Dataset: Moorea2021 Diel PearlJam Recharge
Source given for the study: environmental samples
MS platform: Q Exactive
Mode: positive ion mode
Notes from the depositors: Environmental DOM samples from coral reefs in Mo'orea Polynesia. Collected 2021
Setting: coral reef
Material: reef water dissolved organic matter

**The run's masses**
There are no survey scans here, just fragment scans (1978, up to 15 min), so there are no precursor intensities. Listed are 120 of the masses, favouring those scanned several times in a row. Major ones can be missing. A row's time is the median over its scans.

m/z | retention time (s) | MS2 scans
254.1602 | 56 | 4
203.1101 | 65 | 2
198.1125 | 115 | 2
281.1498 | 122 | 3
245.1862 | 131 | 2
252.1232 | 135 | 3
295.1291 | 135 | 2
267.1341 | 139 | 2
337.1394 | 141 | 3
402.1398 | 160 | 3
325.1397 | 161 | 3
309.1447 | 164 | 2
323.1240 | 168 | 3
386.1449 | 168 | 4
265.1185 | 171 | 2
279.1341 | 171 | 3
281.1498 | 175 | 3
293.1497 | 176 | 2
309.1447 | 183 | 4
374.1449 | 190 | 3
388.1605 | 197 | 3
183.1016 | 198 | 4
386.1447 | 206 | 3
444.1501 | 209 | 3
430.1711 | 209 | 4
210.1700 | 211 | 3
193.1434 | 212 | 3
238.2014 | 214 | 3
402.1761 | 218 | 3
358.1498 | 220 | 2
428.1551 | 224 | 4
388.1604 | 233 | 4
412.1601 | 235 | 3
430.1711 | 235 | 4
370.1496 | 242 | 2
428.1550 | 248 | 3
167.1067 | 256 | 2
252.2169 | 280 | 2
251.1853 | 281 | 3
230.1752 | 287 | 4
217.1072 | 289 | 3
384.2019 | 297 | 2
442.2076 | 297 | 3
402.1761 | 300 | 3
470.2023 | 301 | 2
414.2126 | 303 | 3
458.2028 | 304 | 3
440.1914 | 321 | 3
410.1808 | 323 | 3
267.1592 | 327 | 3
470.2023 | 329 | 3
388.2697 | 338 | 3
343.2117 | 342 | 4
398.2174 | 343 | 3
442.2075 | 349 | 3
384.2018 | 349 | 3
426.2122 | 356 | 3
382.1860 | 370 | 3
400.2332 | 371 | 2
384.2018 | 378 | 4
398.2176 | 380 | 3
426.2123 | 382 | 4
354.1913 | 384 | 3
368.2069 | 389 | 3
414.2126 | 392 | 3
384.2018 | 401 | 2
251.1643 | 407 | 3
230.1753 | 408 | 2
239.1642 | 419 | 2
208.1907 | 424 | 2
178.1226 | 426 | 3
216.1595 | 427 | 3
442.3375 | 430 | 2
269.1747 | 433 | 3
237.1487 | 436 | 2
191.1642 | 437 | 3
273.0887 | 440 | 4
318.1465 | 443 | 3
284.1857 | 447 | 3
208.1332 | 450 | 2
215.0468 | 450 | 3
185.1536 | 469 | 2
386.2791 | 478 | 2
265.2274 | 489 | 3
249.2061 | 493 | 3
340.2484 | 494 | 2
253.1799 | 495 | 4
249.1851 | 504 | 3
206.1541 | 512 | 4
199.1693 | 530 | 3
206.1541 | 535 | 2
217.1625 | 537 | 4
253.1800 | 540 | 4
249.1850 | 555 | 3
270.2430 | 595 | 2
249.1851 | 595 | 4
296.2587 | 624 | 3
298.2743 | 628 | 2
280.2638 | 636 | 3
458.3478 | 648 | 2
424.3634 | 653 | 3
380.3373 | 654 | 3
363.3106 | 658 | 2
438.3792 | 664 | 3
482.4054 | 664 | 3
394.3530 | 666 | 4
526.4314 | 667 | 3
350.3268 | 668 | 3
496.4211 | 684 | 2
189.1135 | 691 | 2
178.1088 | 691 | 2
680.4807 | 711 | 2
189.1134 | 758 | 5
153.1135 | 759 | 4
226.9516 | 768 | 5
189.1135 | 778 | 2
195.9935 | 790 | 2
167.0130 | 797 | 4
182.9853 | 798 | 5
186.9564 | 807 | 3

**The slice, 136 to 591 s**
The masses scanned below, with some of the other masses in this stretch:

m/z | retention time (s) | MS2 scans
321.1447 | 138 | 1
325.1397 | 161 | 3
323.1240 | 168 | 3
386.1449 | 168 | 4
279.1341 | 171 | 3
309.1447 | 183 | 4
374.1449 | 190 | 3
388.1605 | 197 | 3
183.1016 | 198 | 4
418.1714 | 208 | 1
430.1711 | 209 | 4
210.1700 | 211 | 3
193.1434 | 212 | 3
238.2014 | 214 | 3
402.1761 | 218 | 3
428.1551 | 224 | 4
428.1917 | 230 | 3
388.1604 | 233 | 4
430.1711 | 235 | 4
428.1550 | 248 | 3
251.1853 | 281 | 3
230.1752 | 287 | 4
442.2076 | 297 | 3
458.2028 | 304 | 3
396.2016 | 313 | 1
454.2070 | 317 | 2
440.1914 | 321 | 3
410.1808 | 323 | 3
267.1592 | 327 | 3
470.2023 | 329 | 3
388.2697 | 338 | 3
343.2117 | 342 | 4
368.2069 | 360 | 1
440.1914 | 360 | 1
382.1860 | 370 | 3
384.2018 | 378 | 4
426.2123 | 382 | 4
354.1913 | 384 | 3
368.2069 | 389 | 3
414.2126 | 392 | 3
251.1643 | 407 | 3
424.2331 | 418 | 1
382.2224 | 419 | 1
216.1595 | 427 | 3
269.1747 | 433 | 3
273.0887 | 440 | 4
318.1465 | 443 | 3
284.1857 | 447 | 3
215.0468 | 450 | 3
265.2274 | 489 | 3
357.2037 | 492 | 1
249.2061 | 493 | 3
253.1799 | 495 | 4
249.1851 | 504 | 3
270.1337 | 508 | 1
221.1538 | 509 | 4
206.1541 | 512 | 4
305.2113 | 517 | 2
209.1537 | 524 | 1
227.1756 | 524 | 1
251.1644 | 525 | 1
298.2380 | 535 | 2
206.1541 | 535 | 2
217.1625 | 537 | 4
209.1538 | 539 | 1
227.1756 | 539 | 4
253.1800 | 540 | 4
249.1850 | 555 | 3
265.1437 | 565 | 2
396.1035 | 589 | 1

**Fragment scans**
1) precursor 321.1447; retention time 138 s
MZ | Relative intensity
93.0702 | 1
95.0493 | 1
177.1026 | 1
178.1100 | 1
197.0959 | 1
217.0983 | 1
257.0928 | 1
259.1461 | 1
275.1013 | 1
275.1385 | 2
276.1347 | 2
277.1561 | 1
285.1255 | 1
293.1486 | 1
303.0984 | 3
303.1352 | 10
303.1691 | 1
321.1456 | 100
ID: Ion formula probably C16H21N2O5+. This scan alone may not settle the call.
Fragment ions:
  321.1456 C16H21N2O5+ (precursor)
  303.1352 C16H19N2O4+
  275.1385 C15H19N2O3+
  257.0928 C14H13N2O3+
  217.0983 C12H13N2O2+
  197.0959 C14H13O+
  178.1100 C10H14N2O+•
  177.1026 C10H13N2O+
  95.0493 C6H7O+
  93.0702 C7H9+

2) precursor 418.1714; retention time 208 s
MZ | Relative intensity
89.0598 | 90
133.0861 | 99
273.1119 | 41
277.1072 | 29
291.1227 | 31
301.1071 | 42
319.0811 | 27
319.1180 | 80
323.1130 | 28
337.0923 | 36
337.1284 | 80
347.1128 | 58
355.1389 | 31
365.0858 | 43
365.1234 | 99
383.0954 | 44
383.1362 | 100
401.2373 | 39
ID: C18H28NO10+; most likely C18H24O10 as [M+NH4]+. No structure assigned.
Fragment ions:
  365.1234 C18H21O8+
  355.1389 C17H23O8+
  347.1128 C18H19O7+
  337.1284 C17H21O7+
  337.0923 C16H17O8+
  323.1130 C16H19O7+
  319.1180 C17H19O6+
  319.0811 C16H15O7+
  301.1071 C17H17O5+
  291.1227 C16H19O5+
  277.1072 C15H17O5+
  273.1119 C16H17O4+
  133.0861 C6H13O3+
  89.0598 C4H9O2+

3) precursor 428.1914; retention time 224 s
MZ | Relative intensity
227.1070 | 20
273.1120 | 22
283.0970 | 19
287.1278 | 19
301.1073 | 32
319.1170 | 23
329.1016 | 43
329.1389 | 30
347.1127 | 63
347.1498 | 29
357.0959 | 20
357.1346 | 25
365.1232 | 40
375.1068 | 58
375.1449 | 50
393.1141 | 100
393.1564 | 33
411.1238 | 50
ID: C20H30NO9+; most likely C20H26O9 as [M+NH4]+. No structure assigned.
Fragment ions:
  375.1449 C20H23O7+
  365.1232 C18H21O8+
  357.1346 C20H21O6+
  347.1498 C19H23O6+
  347.1127 C18H19O7+
  329.1389 C19H21O5+
  329.1016 C18H17O6+
  319.1170 C17H19O6+
  301.1073 C17H17O5+
  287.1278 C17H19O4+
  283.0970 C17H15O4+
  227.1070 C15H15O2+

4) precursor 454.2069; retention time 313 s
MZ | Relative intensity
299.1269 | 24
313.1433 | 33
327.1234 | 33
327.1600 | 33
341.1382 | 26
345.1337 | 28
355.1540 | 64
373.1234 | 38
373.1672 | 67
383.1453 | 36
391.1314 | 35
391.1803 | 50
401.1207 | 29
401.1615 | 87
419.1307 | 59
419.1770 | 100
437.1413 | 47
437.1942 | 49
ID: Ion formula C22H32NO9+; adduct and structure open. This scan alone may not settle the call.

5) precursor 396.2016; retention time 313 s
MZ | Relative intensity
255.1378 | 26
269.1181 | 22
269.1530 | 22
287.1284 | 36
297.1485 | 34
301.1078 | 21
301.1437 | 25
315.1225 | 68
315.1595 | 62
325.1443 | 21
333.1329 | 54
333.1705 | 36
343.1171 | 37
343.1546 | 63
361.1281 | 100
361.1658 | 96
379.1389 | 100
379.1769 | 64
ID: C20H30NO7+; most likely C20H26O7 as [M+NH4]+. No structure assigned.
Fragment ions:
  361.1658 C20H25O6+
  343.1546 C20H23O5+
  333.1705 C19H25O5+
  333.1329 C18H21O6+
  325.1443 C20H21O4+
  315.1595 C19H23O4+
  315.1225 C18H19O5+
  301.1437 C18H21O4+
  301.1078 C17H17O5+
  297.1485 C19H21O3+
  287.1284 C17H19O4+
  269.1530 C18H21O2+
  269.1181 C17H17O3+
  255.1378 C17H19O2+

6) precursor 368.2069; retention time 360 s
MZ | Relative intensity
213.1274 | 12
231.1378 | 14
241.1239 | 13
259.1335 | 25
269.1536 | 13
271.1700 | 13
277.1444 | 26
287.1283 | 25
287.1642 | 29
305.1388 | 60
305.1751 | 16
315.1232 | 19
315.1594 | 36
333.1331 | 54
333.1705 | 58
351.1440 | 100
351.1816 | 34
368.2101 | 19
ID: C19H30NO6+; most likely C19H26O6 as [M+NH4]+. No structure assigned.
Fragment ions:
  368.2101 C19H30NO6+ (precursor)
  351.1816 C19H27O6+
  333.1705 C19H25O5+
  315.1594 C19H23O4+
  305.1751 C18H25O4+
  305.1388 C17H21O5+
  287.1642 C18H23O3+
  287.1283 C17H19O4+
  277.1444 C16H21O4+
  271.1700 C18H23O2+
  269.1536 C18H21O2+
  259.1335 C16H19O3+
  231.1378 C15H19O2+

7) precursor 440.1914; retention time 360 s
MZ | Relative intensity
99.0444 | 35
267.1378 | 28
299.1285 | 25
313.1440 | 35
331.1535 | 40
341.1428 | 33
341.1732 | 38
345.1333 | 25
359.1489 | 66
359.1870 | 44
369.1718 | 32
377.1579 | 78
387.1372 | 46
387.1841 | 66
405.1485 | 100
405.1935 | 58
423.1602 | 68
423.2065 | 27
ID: C21H30NO9+; most likely C21H26O9 as [M+NH4]+. No structure assigned. This scan alone may not settle the call.
Fragment ions:
  359.1489 C20H23O6+
  345.1333 C19H21O6+
  331.1535 C19H23O5+
  313.1440 C19H21O4+
  299.1285 C18H19O4+
  267.1378 C18H19O2+
  99.0444 C5H7O2+

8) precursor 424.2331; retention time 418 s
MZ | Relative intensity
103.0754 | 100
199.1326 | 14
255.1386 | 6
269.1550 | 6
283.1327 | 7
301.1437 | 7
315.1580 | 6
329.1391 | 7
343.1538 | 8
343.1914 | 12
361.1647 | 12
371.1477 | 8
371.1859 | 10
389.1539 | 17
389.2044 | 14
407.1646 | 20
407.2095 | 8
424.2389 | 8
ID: C22H34NO7+; most likely C22H30O7 as [M+NH4]+. No structure assigned.
Fragment ions:
  371.1859 C22H27O5+
  361.1647 C20H25O6+
  343.1914 C21H27O4+
  343.1538 C20H23O5+
  329.1391 C19H21O5+
  199.1326 C11H19O3+
  103.0754 C5H11O2+

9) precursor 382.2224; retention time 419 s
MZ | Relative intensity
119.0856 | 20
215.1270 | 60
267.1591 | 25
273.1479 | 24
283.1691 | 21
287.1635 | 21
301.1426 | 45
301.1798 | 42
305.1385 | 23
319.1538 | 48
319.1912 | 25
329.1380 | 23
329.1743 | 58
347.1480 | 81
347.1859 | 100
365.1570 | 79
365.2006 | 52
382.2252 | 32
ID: C20H32NO6+; most likely C20H28O6 as [M+NH4]+. No structure assigned.
Fragment ions:
  382.2252 C20H32NO6+ (precursor)
  347.1859 C20H27O5+
  329.1743 C20H25O4+
  319.1912 C19H27O4+
  319.1538 C18H23O5+
  305.1385 C17H21O5+
  301.1798 C19H25O3+
  287.1635 C18H23O3+
  283.1691 C19H23O2+
  273.1479 C17H21O3+
  267.1591 C15H23O4+
  215.1270 C11H19O4+
  119.0856 C9H11+

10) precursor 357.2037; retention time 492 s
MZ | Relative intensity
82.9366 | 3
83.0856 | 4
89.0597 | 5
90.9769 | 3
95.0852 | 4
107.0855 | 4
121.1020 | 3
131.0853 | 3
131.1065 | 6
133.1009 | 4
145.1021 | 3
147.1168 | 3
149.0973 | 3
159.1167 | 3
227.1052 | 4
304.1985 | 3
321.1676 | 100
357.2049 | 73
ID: Ion formula C20H30NaO4+; adduct and structure open. Another ion of the same compound would help confirm this. Much of the strong signal is not assigned to this ion.

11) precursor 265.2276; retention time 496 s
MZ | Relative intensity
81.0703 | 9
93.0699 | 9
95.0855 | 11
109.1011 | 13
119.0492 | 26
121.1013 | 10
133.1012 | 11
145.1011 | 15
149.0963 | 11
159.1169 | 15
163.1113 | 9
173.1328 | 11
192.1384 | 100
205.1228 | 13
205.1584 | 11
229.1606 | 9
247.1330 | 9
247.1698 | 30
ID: Ion formula probably C16H29N2O+. The call may need more than this one scan.
Fragment ions:
  205.1584 C14H21O+
  192.1384 C12H18NO+
  173.1328 C13H17+
  163.1113 C11H15O+
  149.0963 C10H13O+
  145.1011 C11H13+
  133.1012 C10H13+
  121.1013 C9H13+
  119.0492 C8H7O+
  109.1011 C8H13+
  95.0855 C7H11+
  93.0699 C7H9+
  81.0703 C6H9+

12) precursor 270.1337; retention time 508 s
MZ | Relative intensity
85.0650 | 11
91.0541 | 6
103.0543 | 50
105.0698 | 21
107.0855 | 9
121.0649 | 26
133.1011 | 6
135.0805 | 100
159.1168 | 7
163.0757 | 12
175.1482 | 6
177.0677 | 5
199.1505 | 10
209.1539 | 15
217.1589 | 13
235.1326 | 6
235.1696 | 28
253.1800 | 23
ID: Ion formula probably C13H20NO5+.
Fragment ions:
  163.0757 C10H11O2+
  159.1168 C12H15+
  135.0805 C9H11O+
  133.1011 C10H13+
  121.0649 C8H9O+
  107.0855 C8H11+
  105.0698 C8H9+
  103.0543 C8H7+
  91.0541 C7H7+
  85.0650 C5H9O+

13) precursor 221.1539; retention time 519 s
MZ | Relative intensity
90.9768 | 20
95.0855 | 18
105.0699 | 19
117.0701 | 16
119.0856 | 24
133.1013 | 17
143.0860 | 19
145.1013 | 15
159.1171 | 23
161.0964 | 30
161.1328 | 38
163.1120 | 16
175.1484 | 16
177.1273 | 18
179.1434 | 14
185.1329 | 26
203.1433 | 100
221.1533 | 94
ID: Ion formula C14H21O2+; adduct and structure open.
Fragment ions:
  221.1533 C14H21O2+ (precursor)
  203.1433 C14H19O+
  185.1329 C14H17+
  179.1434 C12H19O+
  177.1273 C12H17O+
  175.1484 C13H19+
  163.1120 C11H15O+
  161.1328 C12H17+
  161.0964 C11H13O+
  159.1171 C12H15+
  145.1013 C11H13+
  143.0860 C11H11+
  133.1013 C10H13+
  119.0856 C9H11+
  117.0701 C9H9+
  105.0699 C8H9+
  95.0855 C7H11+

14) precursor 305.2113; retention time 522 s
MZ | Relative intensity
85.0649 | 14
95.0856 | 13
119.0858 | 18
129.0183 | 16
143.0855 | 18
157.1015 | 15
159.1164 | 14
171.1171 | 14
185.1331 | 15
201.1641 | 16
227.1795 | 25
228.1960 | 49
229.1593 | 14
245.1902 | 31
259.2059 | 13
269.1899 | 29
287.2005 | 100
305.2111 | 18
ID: Ion formula C19H29O3+; adduct and structure open.
Fragment ions:
  305.2111 C19H29O3+ (precursor)
  287.2005 C19H27O2+
  269.1899 C19H25O+
  259.2059 C18H27O+
  245.1902 C17H25O+
  229.1593 C16H21O+
  227.1795 C17H23+
  201.1641 C15H21+
  185.1331 C14H17+
  171.1171 C13H15+
  159.1164 C12H15+
  157.1015 C12H13+
  143.0855 C11H11+
  119.0858 C9H11+
  95.0856 C7H11+
  85.0649 C5H9O+

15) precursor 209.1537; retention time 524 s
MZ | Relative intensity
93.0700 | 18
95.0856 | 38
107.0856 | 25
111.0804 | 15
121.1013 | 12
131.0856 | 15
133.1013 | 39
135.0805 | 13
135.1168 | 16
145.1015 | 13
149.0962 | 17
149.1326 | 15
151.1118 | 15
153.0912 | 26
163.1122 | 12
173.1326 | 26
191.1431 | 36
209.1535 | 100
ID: Ion formula C13H21O2+; adduct and structure open.
Fragment ions:
  209.1535 C13H21O2+ (precursor)
  191.1431 C13H19O+
  173.1326 C13H17+
  163.1122 C11H15O+
  153.0912 C9H13O2+
  151.1118 C10H15O+
  149.1326 C11H17+
  149.0962 C10H13O+
  145.1015 C11H13+
  135.1168 C10H15+
  135.0805 C9H11O+
  133.1013 C10H13+
  131.0856 C10H11+
  121.1013 C9H13+
  111.0804 C7H11O+
  107.0856 C8H11+
  95.0856 C7H11+
  93.0700 C7H9+

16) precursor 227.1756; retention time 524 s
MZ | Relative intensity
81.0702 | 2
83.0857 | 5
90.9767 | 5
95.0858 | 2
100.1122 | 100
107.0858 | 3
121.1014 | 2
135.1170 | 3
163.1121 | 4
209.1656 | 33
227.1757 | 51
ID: Ion formula C12H23N2O2+; adduct and structure open.
Fragment ions:
  227.1757 C12H23N2O2+ (precursor)
  209.1656 C12H21N2O+
  100.1122 C6H14N+
  83.0857 C6H11+

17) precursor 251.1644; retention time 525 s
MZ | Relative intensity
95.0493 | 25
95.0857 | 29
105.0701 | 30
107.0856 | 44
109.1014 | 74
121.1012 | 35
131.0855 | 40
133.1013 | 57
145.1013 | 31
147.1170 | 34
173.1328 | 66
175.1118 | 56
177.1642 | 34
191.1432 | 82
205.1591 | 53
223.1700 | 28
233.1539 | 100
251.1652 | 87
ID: Ion formula C15H23O3+; adduct and structure open.
Fragment ions:
  251.1652 C15H23O3+ (precursor)
  233.1539 C15H21O2+
  223.1700 C14H23O2+
  205.1591 C14H21O+
  191.1432 C13H19O+
  177.1642 C13H21+
  175.1118 C12H15O+
  173.1328 C13H17+
  147.1170 C11H15+
  145.1013 C11H13+
  133.1013 C10H13+
  131.0855 C10H11+
  121.1012 C9H13+
  109.1014 C8H13+
  107.0856 C8H11+
  105.0701 C8H9+
  95.0857 C7H11+
  95.0493 C6H7O+

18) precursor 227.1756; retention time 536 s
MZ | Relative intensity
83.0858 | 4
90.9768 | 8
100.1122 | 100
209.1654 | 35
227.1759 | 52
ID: Ion formula C12H23N2O2+; adduct and structure open.
Fragment ions:
  227.1759 C12H23N2O2+ (precursor)
  209.1654 C12H21N2O+
  100.1122 C6H14N+

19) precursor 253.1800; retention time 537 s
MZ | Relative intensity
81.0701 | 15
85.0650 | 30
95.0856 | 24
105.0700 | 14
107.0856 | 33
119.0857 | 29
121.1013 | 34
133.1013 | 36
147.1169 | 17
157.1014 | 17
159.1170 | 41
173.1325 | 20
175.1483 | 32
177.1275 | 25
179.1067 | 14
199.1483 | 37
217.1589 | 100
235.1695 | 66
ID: Ion formula C15H25O3+; adduct and structure open.
Fragment ions:
  235.1695 C15H23O2+
  217.1589 C15H21O+
  199.1483 C15H19+
  179.1067 C11H15O2+
  177.1275 C12H17O+
  175.1483 C13H19+
  173.1325 C13H17+
  159.1170 C12H15+
  157.1014 C12H13+
  147.1169 C11H15+
  133.1013 C10H13+
  121.1013 C9H13+
  119.0857 C9H11+
  107.0856 C8H11+
  105.0700 C8H9+
  95.0856 C7H11+
  85.0650 C5H9O+
  81.0701 C6H9+

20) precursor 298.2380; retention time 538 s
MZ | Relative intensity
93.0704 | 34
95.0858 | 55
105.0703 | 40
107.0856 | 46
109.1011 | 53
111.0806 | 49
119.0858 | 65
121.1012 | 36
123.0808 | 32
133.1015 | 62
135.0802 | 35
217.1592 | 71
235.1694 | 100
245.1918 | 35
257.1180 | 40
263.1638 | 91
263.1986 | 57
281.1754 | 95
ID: Ion formula C17H32NO3+; adduct and structure open.
Fragment ions:
  235.1694 C15H23O2+
  217.1592 C15H21O+
  135.0802 C9H11O+
  133.1015 C10H13+
  123.0808 C8H11O+
  121.1012 C9H13+
  119.0858 C9H11+
  111.0806 C7H11O+
  109.1011 C8H13+
  107.0856 C8H11+
  105.0703 C8H9+
  95.0858 C7H11+
  93.0704 C7H9+

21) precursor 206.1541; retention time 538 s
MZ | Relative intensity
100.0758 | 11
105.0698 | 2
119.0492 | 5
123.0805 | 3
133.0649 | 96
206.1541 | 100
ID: C13H20NO+; most likely C13H19NO as [M+H]+. No structure assigned. Likely class: Benzene and substituted derivatives.
Fragment ions:
  206.1541 C13H20NO+ (precursor)
  133.0649 C9H9O+
  119.0492 C8H7O+
  100.0758 C5H10NO+

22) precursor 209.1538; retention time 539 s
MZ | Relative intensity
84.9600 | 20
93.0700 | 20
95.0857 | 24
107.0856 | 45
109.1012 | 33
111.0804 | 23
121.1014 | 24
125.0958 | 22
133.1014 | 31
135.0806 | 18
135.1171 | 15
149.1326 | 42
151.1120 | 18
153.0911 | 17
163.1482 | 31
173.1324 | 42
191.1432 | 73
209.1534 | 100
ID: Ion formula C13H21O2+; adduct and structure open.
Fragment ions:
  209.1534 C13H21O2+ (precursor)
  191.1432 C13H19O+
  173.1324 C13H17+
  163.1482 C12H19+
  153.0911 C9H13O2+
  151.1120 C10H15O+
  149.1326 C11H17+
  135.1171 C10H15+
  135.0806 C9H11O+
  133.1014 C10H13+
  125.0958 C8H13O+
  121.1014 C9H13+
  111.0804 C7H11O+
  109.1012 C8H13+
  107.0856 C8H11+
  95.0857 C7H11+
  93.0700 C7H9+

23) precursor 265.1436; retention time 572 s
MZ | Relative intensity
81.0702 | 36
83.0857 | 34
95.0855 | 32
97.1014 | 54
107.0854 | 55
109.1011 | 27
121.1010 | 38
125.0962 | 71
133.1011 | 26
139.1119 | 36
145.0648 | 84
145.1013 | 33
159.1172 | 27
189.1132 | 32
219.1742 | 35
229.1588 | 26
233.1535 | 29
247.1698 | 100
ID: C15H21O4+; most likely C15H20O4 as [M+H]+. No structure assigned.
Fragment ions:
  189.1132 C9H17O4+
  159.1172 C12H15+
  145.1013 C11H13+
  145.0648 C10H9O+
  139.1119 C9H15O+
  133.1011 C10H13+
  125.0962 C8H13O+
  121.1010 C9H13+
  109.1011 C8H13+
  107.0854 C8H11+
  97.1014 C7H13+
  95.0855 C7H11+
  83.0857 C6H11+
  81.0702 C6H9+
Candidates for C15H20O4 [M+H]+, with the chance of each:
  bis(prop-2-ynyl) nonanedioate, C#CCOC(=O)CCCCCCCC(=O)OCC#C, p=6%
  O=C(O)CCCCCCCC(=O)Oc1ccccc1 (in silico), p=5%
  other, p=89%

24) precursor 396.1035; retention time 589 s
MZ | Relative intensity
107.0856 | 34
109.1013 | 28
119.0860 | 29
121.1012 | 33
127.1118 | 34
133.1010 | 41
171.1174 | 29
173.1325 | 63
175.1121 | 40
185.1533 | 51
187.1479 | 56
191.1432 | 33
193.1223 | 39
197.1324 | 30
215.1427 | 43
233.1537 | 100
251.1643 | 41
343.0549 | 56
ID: By mass alone: 173.1325 C13H17+, 171.1174 C13H15+, 133.1010 C10H13+, 127.1118 C8H15O+, 121.1012 C9H13+, 119.0860 C9H11+, 109.1013 C8H13+, 107.0856 C8H11+. Formula candidates: C19H23ClNO4S+, score 0.18. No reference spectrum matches.

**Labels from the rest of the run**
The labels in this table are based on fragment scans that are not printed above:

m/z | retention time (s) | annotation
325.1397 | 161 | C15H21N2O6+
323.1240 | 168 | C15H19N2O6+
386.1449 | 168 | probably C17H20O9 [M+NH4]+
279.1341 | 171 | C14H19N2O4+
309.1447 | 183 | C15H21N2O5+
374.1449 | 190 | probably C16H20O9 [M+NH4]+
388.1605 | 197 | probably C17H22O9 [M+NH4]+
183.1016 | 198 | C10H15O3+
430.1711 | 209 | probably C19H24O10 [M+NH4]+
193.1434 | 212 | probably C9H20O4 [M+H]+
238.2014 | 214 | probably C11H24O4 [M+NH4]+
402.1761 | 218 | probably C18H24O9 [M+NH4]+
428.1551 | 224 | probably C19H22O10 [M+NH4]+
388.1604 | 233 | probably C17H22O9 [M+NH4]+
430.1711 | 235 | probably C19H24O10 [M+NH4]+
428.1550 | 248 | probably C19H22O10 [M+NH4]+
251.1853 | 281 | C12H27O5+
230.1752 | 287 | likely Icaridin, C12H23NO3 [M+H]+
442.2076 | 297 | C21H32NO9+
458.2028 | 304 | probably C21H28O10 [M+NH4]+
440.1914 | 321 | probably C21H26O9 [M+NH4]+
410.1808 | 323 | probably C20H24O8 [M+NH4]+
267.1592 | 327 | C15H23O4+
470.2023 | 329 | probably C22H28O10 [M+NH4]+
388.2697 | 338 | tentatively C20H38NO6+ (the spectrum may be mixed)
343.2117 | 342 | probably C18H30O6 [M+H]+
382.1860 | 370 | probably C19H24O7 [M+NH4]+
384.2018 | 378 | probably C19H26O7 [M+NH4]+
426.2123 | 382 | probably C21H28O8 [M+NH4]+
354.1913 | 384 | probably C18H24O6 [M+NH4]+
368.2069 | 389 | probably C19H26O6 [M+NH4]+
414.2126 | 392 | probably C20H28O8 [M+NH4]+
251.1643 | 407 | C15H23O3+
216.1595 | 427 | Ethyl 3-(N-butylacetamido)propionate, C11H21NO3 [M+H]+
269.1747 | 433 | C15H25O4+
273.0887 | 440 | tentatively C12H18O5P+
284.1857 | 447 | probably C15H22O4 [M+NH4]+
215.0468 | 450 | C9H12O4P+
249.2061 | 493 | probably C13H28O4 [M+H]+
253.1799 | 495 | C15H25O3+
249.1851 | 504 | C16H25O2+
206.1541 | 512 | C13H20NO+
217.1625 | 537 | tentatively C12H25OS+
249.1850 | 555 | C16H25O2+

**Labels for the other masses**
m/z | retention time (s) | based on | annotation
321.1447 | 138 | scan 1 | tentatively C16H21N2O5+
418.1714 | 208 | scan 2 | probably C18H24O10 [M+NH4]+
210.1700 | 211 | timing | probably [M+NH4]+ of the molecule that gives 193.1434 (C9H20O4)
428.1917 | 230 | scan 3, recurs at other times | probably C20H26O9 [M+NH4]+ (perhaps background, or a peak's tail)
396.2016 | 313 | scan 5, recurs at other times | probably C20H26O7 [M+NH4]+ (perhaps background, or a peak's tail)
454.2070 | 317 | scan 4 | probably C22H32NO9+
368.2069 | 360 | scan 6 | probably C19H26O6 [M+NH4]+
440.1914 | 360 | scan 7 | probably C21H26O9 [M+NH4]+
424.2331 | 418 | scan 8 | probably C22H30O7 [M+NH4]+
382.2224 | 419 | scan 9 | probably C20H28O6 [M+NH4]+
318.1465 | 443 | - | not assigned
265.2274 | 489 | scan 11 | tentatively C16H29N2O+
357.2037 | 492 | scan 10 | probably C20H30NaO4+ (the spectrum may be mixed)
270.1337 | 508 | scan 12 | tentatively C13H20NO5+
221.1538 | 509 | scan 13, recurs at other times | C14H21O2+ (perhaps background, or a peak's tail)
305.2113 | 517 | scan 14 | C19H29O3+
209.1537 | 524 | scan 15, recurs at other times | C13H21O2+ (perhaps background, or a peak's tail)
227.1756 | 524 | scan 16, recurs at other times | C12H23N2O2+ (perhaps background, or a peak's tail)
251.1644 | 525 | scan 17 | C15H23O3+
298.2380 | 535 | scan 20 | C17H32NO3+
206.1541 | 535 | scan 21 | probably C13H19NO [M+H]+
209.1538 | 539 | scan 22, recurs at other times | C13H21O2+ (perhaps background, or a peak's tail)
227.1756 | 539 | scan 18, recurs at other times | C12H23N2O2+ (perhaps background, or a peak's tail)
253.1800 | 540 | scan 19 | C15H25O3+
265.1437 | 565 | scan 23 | probably C15H20O4 [M+H]+
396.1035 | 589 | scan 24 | not assigned

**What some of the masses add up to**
- At 212 s, 2 masses probably come from one molecule, C9H20O4: 193.1434 [M+H]+ and 210.1700 [M+NH4]+.